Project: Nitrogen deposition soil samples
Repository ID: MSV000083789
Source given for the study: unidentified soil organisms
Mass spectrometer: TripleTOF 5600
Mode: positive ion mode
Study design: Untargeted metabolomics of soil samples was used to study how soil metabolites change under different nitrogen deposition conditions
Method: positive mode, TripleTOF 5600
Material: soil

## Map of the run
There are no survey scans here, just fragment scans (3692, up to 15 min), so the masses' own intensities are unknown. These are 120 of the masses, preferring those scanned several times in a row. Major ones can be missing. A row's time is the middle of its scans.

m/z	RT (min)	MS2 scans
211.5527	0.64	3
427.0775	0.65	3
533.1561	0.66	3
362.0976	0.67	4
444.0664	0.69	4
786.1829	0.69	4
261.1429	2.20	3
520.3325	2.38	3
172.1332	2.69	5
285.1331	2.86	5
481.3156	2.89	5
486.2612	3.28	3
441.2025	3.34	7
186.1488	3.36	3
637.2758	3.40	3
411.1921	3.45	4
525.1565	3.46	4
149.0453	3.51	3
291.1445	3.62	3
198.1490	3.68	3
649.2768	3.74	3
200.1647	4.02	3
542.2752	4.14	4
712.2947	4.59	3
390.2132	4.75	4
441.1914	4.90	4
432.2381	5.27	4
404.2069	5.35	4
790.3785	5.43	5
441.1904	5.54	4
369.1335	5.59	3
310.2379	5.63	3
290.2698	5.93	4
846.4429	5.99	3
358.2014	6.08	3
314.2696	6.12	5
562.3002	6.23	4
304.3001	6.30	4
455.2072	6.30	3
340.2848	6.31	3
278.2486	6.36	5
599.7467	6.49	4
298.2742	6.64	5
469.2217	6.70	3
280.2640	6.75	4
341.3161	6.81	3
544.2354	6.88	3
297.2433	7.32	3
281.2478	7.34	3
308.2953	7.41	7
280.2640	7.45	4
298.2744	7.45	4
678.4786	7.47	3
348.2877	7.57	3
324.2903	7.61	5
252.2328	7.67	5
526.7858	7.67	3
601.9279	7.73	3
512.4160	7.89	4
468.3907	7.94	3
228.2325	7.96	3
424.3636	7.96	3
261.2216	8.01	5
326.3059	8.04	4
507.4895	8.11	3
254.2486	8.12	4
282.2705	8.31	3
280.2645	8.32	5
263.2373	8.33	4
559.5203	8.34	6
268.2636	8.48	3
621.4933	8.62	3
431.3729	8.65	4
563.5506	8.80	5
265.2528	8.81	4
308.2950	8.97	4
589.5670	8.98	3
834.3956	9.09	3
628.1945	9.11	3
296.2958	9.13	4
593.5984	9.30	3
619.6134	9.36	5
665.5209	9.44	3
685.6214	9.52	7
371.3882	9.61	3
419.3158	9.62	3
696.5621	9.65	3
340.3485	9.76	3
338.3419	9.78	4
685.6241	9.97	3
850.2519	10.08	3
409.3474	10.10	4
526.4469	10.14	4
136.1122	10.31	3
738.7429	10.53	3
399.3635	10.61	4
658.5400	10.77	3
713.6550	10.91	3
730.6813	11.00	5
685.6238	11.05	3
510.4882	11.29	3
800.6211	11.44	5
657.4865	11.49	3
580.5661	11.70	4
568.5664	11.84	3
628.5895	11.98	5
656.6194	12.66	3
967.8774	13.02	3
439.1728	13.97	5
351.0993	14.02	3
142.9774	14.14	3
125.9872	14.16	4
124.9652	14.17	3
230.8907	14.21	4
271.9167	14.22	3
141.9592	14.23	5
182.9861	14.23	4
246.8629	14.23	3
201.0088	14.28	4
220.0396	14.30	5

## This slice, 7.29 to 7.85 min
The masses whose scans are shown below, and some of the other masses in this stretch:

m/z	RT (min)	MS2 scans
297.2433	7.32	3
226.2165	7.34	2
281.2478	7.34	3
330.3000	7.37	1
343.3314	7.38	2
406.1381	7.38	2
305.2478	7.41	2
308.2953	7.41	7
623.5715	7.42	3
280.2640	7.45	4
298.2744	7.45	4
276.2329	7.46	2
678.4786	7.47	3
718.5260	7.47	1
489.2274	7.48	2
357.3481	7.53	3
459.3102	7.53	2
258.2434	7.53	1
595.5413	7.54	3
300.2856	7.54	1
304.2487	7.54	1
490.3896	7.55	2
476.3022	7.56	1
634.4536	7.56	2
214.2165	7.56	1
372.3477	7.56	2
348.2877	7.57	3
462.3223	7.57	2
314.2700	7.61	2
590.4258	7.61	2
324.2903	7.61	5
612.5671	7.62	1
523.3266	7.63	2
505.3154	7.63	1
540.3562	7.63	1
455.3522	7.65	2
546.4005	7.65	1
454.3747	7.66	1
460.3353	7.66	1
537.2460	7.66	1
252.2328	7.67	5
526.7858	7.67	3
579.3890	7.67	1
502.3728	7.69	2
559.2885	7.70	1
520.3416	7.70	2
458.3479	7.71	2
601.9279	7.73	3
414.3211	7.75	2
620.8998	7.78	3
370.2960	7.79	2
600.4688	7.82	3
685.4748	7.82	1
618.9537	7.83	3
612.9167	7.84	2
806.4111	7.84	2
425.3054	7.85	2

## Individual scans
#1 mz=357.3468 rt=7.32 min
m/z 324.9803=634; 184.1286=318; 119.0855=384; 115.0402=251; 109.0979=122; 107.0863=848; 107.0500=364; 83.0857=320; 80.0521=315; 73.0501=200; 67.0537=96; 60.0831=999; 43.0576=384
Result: Fragments with one fitting formula: 107.0863 C8H11+, 83.0857 C6H11+.

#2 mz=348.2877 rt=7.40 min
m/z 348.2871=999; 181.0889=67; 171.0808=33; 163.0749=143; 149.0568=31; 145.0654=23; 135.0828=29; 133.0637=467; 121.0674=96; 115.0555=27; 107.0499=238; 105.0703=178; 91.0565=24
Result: Ion formula probably C20H39NNaO2+. This ion alone may not settle the call. Confidence 0.81.
Peak formulas, by exact mass: 105.0703 = C8H9+; 107.0499 = C7H7O+; 149.0568 = C7H10NaO2+; 348.2871 = C20H39NNaO2+ precursor

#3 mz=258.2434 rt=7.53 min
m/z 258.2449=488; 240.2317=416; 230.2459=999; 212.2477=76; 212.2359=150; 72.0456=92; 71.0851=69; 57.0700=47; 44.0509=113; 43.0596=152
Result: Likely formula C15H31NO2 ([M+H]+, ion C15H32NO2+).

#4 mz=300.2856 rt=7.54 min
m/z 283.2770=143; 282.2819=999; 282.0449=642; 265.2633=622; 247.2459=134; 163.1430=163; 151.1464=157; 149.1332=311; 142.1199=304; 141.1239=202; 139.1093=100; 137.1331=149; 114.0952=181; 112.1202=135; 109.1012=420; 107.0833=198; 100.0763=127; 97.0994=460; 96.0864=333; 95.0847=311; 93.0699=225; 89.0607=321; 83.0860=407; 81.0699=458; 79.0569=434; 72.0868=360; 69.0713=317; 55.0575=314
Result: Fragments with one fitting formula: 89.0607 C4H9O2+, 83.0860 C6H11+, 69.0713 C5H9+. Possible markers: 89.0607 (polyethylene glycol unit).

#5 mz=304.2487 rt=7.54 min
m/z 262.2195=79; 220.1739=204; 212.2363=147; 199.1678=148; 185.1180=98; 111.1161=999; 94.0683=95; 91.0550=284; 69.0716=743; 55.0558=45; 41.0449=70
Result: [M+NH4]+ of C16H30O4, probably 2,2,4-Trimethyl-1,3-pentadienol diisobutyrate, CC(C)C(=O)OCC(C)(C)C(OC(=O)C(C)C)C(C)C. Confidence 0.85.
Peak formulas, by exact mass: 55.0558 = C4H7+; 69.0716 = C5H9+; 91.0550 = C7H7+; 111.1161 = C8H15+; 212.2363 = C14H30N+ (C2H4O4 lost)
Ranked candidates for C16H30O4 [M+NH4]+: 2,2,4-Trimethyl-1,3-pentadienol diisobutyrate, CC(C)C(=O)OCC(C)(C)C(OC(=O)C(C)C)C(C)C, p=85%; not listed, p=15%

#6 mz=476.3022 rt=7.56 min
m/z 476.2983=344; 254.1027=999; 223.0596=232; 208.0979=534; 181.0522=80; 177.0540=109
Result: Likely formula C27H41NO6 ([M+H]+, ion C27H42NO6+). Confidence 0.98.
Peak formulas, by exact mass: 177.0540 = C10H9O3+; 208.0979 = C11H14NO3+; 223.0596 = C11H11O5+; 254.1027 = C12H16NO5+; 476.2983 = C27H42NO6+ precursor
Ranked candidates for C27H41NO6 [M+H]+: CCCCCC1CCC(C)CCCCC(=O)N(C)C(Cc2ccc(OCC(=O)O)cc2)C(=O)O1 (in silico), p=23%; not listed, p=77%

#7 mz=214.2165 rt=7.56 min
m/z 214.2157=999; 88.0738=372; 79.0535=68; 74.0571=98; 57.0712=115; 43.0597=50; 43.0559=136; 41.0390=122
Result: Ion formula C13H28NO+; adduct and structure open.

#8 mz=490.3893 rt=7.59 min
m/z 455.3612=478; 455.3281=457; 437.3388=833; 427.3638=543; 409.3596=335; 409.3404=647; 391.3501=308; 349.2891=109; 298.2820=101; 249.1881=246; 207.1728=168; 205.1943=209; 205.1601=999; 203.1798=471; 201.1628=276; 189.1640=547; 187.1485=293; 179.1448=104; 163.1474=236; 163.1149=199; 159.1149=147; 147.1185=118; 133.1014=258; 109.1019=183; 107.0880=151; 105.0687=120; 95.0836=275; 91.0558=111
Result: Ion formula C30H52NO4+; adduct and structure open. Confidence 0.99.
Peak formulas, by exact mass: 91.0558 = C7H7+; 105.0687 = C8H9+; 109.1019 = C8H13+; 133.1014 = C10H13+; 147.1185 = C11H15+; 163.1474 = C12H19+; 179.1448 = C12H19O+; 187.1485 = C14H19+; 189.1640 = C14H21+; 201.1628 = C15H21+; 203.1798 = C15H23+; 205.1601 = C14H21O+; 205.1943 = C15H25+; 249.1881 = C16H25O2+; 437.3388 = C30H45O2+ (2 H2O + NH3 lost)

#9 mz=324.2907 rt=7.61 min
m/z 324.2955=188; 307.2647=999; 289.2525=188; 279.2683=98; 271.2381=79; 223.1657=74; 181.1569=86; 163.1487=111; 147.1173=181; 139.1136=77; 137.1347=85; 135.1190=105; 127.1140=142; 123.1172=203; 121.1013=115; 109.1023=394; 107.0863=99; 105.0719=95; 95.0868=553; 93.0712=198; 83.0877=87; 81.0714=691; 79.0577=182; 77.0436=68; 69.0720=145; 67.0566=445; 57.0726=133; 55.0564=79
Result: Likely formula C20H34O2 ([M+NH4]+, ion C20H38NO2+). Confidence 0.84.
Peak formulas, by exact mass: 81.0714 = C6H9+; 93.0712 = C7H9+; 95.0868 = C7H11+; 107.0863 = C8H11+; 109.1023 = C8H13+; 121.1013 = C9H13+; 123.1172 = C9H15+; 139.1136 = C9H15O+; 147.1173 = C11H15+; 163.1487 = C12H19+; 279.2683 = C19H35O+ (CH3NO lost); 289.2525 = C20H33O+ (H2O + NH3 lost); 307.2647 = C20H35O2+ (NH3 lost)

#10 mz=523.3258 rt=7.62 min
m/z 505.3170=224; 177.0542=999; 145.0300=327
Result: Ion formula C29H47O8+; adduct and structure open. Confidence 0.97.
Peak formulas, by exact mass: 145.0300 = C9H5O2+; 177.0542 = C10H9O3+; 505.3170 = C29H45O7+ (H2O lost)
Ranked candidates for C29H46O8 [M+H]+: COc1cc(C=CC(=O)OCCCCCCCCCCCCCCCC(=O)OC(CO)CO)ccc1O, p=15%; COc1cc(C=CC(=O)OCCCCCCCCCCCCCCCC(=O)OCC(O)CO)ccc1O (in silico), p=6%; not listed, p=79%

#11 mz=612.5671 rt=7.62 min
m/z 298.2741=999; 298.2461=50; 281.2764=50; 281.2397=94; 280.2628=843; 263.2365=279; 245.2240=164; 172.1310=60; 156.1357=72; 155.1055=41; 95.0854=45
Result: Ion formula C36H74N3O4+; adduct and structure open. This ion alone may not settle the call. Confidence 0.94.
Peak formulas, by exact mass: 95.0854 = C7H11+; 245.2240 = C13H29N2O2+; 263.2365 = C18H31O+; 280.2628 = C18H34NO+; 298.2741 = C18H36NO2+

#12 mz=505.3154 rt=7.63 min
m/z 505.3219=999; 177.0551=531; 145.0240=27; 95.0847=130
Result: Ion formula probably C29H45O7+. This ion alone may not settle the call. Confidence 0.89.
Peak formulas, by exact mass: 95.0847 = C7H11+; 177.0551 = C10H9O3+; 505.3219 = C29H45O7+ precursor

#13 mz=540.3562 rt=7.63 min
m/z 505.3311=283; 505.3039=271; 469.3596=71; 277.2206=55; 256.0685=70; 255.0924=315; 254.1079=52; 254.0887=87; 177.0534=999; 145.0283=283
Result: Ion formula probably C29H50NO8+. This ion alone may not settle the call.

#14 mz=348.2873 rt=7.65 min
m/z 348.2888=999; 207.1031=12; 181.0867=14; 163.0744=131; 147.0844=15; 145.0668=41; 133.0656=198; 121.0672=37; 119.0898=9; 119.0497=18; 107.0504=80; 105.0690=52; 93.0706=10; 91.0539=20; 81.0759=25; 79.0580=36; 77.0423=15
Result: Fragments with one fitting formula: 93.0706 C7H9+. Ranked ion formulas (unconfirmed): C22H38NO2+ 0.32.

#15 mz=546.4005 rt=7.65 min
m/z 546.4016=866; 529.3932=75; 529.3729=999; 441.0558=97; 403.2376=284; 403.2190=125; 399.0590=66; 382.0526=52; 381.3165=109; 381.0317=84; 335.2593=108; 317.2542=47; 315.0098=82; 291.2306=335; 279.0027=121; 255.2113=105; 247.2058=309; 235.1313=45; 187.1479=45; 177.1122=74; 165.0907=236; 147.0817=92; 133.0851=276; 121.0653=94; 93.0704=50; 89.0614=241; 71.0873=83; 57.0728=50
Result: Likely formula C29H52O8 ([M+NH4]+, ion C29H56NO8+). Confidence 0.92.
Peak formulas, by exact mass: 71.0873 = C5H11+; 93.0704 = C7H9+; 121.0653 = C8H9O+; 147.0817 = C10H11O+; 165.0907 = C10H13O2+; 187.1479 = C14H19+; 247.2058 = C17H27O+; 255.2113 = C19H27+; 291.2306 = C19H31O2+; 381.3165 = C27H41O+; 403.2376 = C20H35O8+; 529.3729 = C29H53O8+ (NH3 lost); 546.4016 = C29H56NO8+ precursor
Ranked candidates for C29H52O8 [M+NH4]+: CCCCCCC(C)(C)c1ccc(OCCOCCOCCOCCOCCOCCOCCO)cc1, p=30%; CCCCCCCCCc1ccc(OCCOCCOCCOCCOCCOCCOCCO)cc1, p=15%; CCC(C)CCC(CC)c1ccc(OCCOCCOCCOCCOCCOCCOCCO)cc1, p=5%; CC(C)CCCCCCc1ccc(OCCOCCOCCOCCOCCOCCOCCO)cc1, p=4%; not listed, p=46%

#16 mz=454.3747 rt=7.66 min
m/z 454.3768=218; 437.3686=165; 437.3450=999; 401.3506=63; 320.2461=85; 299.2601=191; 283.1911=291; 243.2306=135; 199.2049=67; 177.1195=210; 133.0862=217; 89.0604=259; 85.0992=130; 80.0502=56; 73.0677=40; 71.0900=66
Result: Likely formula C23H48O7 ([M+NH4]+, ion C23H52NO7+). Confidence 0.93.
Peak formulas, by exact mass: 89.0604 = C4H9O2+; 133.0862 = C6H13O3+; 199.2049 = C13H27O+; 243.2306 = C15H31O2+; 437.3450 = C23H49O7+ (NH3 lost); 454.3768 = C23H52NO7+ precursor
Ranked candidates for C23H48O7 [M+NH4]+: CCCCCCCCCCCOCCOCCOCCOCCOCCOCCO, p=44%; not listed, p=56%

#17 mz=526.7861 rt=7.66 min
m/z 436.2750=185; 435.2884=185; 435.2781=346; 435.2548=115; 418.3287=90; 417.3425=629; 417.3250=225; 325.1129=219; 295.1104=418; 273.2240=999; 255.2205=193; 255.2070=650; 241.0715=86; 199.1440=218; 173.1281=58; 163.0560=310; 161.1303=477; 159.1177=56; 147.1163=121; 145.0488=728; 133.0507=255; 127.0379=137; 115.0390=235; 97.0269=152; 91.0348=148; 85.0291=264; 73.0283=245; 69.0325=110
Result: Fragments with one fitting formula: 159.1177 C12H15+, 85.0291 C4H5O2+, 73.0283 C3H5O2+.

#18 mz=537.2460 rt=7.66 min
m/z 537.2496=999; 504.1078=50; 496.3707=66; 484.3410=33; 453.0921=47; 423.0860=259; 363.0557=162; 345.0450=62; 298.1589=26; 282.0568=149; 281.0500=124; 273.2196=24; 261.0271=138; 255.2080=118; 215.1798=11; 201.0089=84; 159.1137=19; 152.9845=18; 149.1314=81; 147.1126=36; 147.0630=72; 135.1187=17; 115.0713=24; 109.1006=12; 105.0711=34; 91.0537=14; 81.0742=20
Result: Fragments with one fitting formula: 135.1187 C10H15+, 105.0711 C8H9+.

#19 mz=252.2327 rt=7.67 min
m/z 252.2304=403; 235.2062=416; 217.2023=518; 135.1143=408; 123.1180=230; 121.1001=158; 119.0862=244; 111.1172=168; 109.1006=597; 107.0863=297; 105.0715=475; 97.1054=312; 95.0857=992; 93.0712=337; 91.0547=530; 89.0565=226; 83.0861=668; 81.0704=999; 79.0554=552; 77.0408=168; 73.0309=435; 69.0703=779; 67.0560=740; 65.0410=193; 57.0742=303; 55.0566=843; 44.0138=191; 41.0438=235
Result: Tentatively the lipid FA 16:2 amide (C16H29NO, [M+H]+). Confidence 0.51.
Peak formulas, by exact mass: 44.0138 = CH2NO+; 67.0560 = C5H7+; 69.0703 = C5H9+; 79.0554 = C6H7+; 81.0704 = C6H9+; 83.0861 = C6H11+; 91.0547 = C7H7+; 93.0712 = C7H9+; 95.0857 = C7H11+; 105.0715 = C8H9+; 107.0863 = C8H11+; 109.1006 = C8H13+; 111.1172 = C8H15+; 119.0862 = C9H11+; 121.1001 = C9H13+; 123.1180 = C9H15+; 235.2062 = C16H27O+ (NH3 lost); 252.2304 = C16H30NO+ precursor

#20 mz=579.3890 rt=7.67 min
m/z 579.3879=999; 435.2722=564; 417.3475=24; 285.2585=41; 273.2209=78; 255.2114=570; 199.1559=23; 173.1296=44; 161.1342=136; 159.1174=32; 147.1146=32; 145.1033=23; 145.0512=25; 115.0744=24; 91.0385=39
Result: Tentative: Timosaponin a1 (C33H54O8, [M+H]+), CC1CCC2(OC1)OC1CC3C4CCC5CC(OC6OC(CO)C(O)C(O)C6O)CCC5(C)C4CCC3(C)C1C2C, or a close isomer.
Peak formulas, by exact mass: 91.0385 = C3H7O3+; 115.0744 = C6H11O2+; 145.0512 = C6H9O4+; 159.1174 = C12H15+; 161.1342 = C12H17+; 255.2114 = C19H27+; 273.2209 = C19H29O+; 285.2585 = C21H33+; 435.2722 = C25H39O6+; 579.3879 = C33H55O8+ precursor

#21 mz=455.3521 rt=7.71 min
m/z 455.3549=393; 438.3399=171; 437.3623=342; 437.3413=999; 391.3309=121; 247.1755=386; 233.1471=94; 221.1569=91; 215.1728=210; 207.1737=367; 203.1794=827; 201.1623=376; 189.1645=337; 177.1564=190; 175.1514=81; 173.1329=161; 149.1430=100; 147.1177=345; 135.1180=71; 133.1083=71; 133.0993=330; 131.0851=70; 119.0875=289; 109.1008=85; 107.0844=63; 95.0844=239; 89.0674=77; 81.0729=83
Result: Ion formula C30H47O3+; adduct and structure open. Confidence 0.99.
Peak formulas, by exact mass: 95.0844 = C7H11+; 107.0844 = C8H11+; 109.1008 = C8H13+; 131.0851 = C10H11+; 135.1180 = C10H15+; 147.1177 = C11H15+; 173.1329 = C13H17+; 189.1645 = C14H21+; 203.1794 = C15H23+; 207.1737 = C14H23O+; 437.3413 = C30H45O2+ (H2O lost); 455.3549 = C30H47O3+ precursor
Ranked candidates for C30H46O3 [M+H]+: 3-Hydroxy-11-ursen-28,13-olide, CC1CCC23CCC4(C)C5(C)CCC6C(C)(C)C(O)CCC6(C)C5C=CC4(OC2=O)C3C1C, p=15%; 3alpha-hydroxyolean-11-en-28,13beta-olide, CC1(C)CCC23CCC4(C)C5(C)CCC6C(C)(C)C(O)CCC6(C)C5C=CC4(OC2=O)C3C1, p=6%; not listed, p=79%

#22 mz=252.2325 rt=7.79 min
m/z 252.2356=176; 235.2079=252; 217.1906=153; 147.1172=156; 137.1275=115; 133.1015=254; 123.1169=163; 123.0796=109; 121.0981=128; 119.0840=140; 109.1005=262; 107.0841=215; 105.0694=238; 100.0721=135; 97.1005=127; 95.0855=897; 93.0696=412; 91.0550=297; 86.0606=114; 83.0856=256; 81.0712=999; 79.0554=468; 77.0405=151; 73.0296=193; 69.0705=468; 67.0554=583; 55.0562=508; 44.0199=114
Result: Tentatively the lipid FA 16:2 amide (C16H29NO, [M+H]+). Confidence 0.52.
Peak formulas, by exact mass: 67.0554 = C5H7+; 69.0705 = C5H9+; 79.0554 = C6H7+; 81.0712 = C6H9+; 83.0856 = C6H11+; 86.0606 = C4H8NO+; 91.0550 = C7H7+; 93.0696 = C7H9+; 95.0855 = C7H11+; 97.1005 = C7H13+; 105.0694 = C8H9+; 109.1005 = C8H13+; 123.0796 = C8H11O+; 123.1169 = C9H15+; 133.1015 = C10H13+; 235.2079 = C16H27O+ (NH3 lost); 252.2356 = C16H30NO+ precursor

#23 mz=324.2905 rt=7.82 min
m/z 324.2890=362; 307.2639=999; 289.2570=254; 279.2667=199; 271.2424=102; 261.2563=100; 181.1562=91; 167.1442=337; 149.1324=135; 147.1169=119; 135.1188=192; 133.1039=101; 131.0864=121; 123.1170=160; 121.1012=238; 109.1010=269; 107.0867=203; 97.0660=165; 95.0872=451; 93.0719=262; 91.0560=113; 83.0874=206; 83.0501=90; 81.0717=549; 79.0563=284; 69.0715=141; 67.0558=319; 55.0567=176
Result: Likely formula C20H34O2 ([M+NH4]+, ion C20H38NO2+). Confidence 0.82.
Peak formulas, by exact mass: 67.0558 = C5H7+; 69.0715 = C5H9+; 81.0717 = C6H9+; 83.0501 = C5H7O+; 91.0560 = C7H7+; 95.0872 = C7H11+; 97.0660 = C6H9O+; 107.0867 = C8H11+; 109.1010 = C8H13+; 121.1012 = C9H13+; 123.1170 = C9H15+; 131.0864 = C10H11+; 135.1188 = C10H15+; 147.1169 = C11H15+; 149.1324 = C11H17+; 167.1442 = C11H19O+; 261.2563 = C19H33+ (CH5NO2 lost); 271.2424 = C20H31+ (2 H2O + NH3 lost); 279.2667 = C19H35O+ (CH3NO lost); 307.2639 = C20H35O2+ (NH3 lost); 324.2890 = C20H38NO2+ precursor

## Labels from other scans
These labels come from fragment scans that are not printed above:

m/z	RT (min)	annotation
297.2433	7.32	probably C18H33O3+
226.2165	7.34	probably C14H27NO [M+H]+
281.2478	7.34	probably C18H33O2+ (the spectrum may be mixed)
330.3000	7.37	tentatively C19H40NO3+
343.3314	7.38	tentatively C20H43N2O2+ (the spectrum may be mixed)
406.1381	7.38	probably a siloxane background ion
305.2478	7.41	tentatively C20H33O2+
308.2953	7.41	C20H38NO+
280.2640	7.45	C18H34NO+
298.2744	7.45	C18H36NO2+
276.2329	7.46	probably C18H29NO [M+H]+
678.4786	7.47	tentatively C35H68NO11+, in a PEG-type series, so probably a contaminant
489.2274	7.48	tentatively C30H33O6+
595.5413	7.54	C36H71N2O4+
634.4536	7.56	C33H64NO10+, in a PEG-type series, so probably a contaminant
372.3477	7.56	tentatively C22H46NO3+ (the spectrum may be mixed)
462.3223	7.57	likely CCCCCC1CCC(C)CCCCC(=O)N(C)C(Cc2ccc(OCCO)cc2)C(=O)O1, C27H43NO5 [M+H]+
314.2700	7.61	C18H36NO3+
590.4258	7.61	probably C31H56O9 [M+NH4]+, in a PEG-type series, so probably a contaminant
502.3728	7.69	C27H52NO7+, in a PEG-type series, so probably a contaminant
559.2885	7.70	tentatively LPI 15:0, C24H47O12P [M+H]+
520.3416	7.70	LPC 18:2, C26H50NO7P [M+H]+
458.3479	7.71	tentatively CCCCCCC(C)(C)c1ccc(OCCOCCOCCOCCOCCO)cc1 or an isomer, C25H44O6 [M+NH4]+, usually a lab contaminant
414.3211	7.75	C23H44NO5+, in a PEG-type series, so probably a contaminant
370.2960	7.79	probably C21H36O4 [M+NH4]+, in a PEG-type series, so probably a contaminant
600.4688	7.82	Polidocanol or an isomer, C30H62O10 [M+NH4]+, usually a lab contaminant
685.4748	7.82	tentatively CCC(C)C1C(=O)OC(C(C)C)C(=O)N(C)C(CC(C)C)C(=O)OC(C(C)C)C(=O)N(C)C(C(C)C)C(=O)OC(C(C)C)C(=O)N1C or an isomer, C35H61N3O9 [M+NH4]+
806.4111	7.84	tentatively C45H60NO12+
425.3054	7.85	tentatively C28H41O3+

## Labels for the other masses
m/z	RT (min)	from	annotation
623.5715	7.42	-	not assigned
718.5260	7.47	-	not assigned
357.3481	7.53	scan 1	not assigned
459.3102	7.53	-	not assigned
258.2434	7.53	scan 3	probably C15H31NO2 [M+H]+
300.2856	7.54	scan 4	not assigned
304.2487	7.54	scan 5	likely 2,2,4-Trimethyl-1,3-pentadienol diisobutyrate, C16H30O4 [M+NH4]+, usually a lab contaminant
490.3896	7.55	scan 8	C30H52NO4+
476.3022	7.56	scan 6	probably C27H41NO6 [M+H]+
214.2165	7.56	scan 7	probably C13H28NO+
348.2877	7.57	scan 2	tentatively C20H39NNaO2+
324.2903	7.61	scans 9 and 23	probably C20H34O2 [M+NH4]+
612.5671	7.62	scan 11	probably C36H74N3O4+
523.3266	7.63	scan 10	C29H47O8+
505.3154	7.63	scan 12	tentatively C29H45O7+
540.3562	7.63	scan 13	tentatively C29H50NO8+
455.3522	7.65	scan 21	C30H47O3+
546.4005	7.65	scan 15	probably C29H52O8 [M+NH4]+, in a PEG-type series, so probably a contaminant
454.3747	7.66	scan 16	probably C23H48O7 [M+NH4]+
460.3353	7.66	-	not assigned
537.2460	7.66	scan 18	not assigned
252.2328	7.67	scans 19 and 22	tentatively FA 16:2 amide, C16H29NO [M+H]+
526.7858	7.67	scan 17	not assigned
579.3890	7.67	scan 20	tentatively Timosaponin a1 or an isomer, C33H54O8 [M+H]+
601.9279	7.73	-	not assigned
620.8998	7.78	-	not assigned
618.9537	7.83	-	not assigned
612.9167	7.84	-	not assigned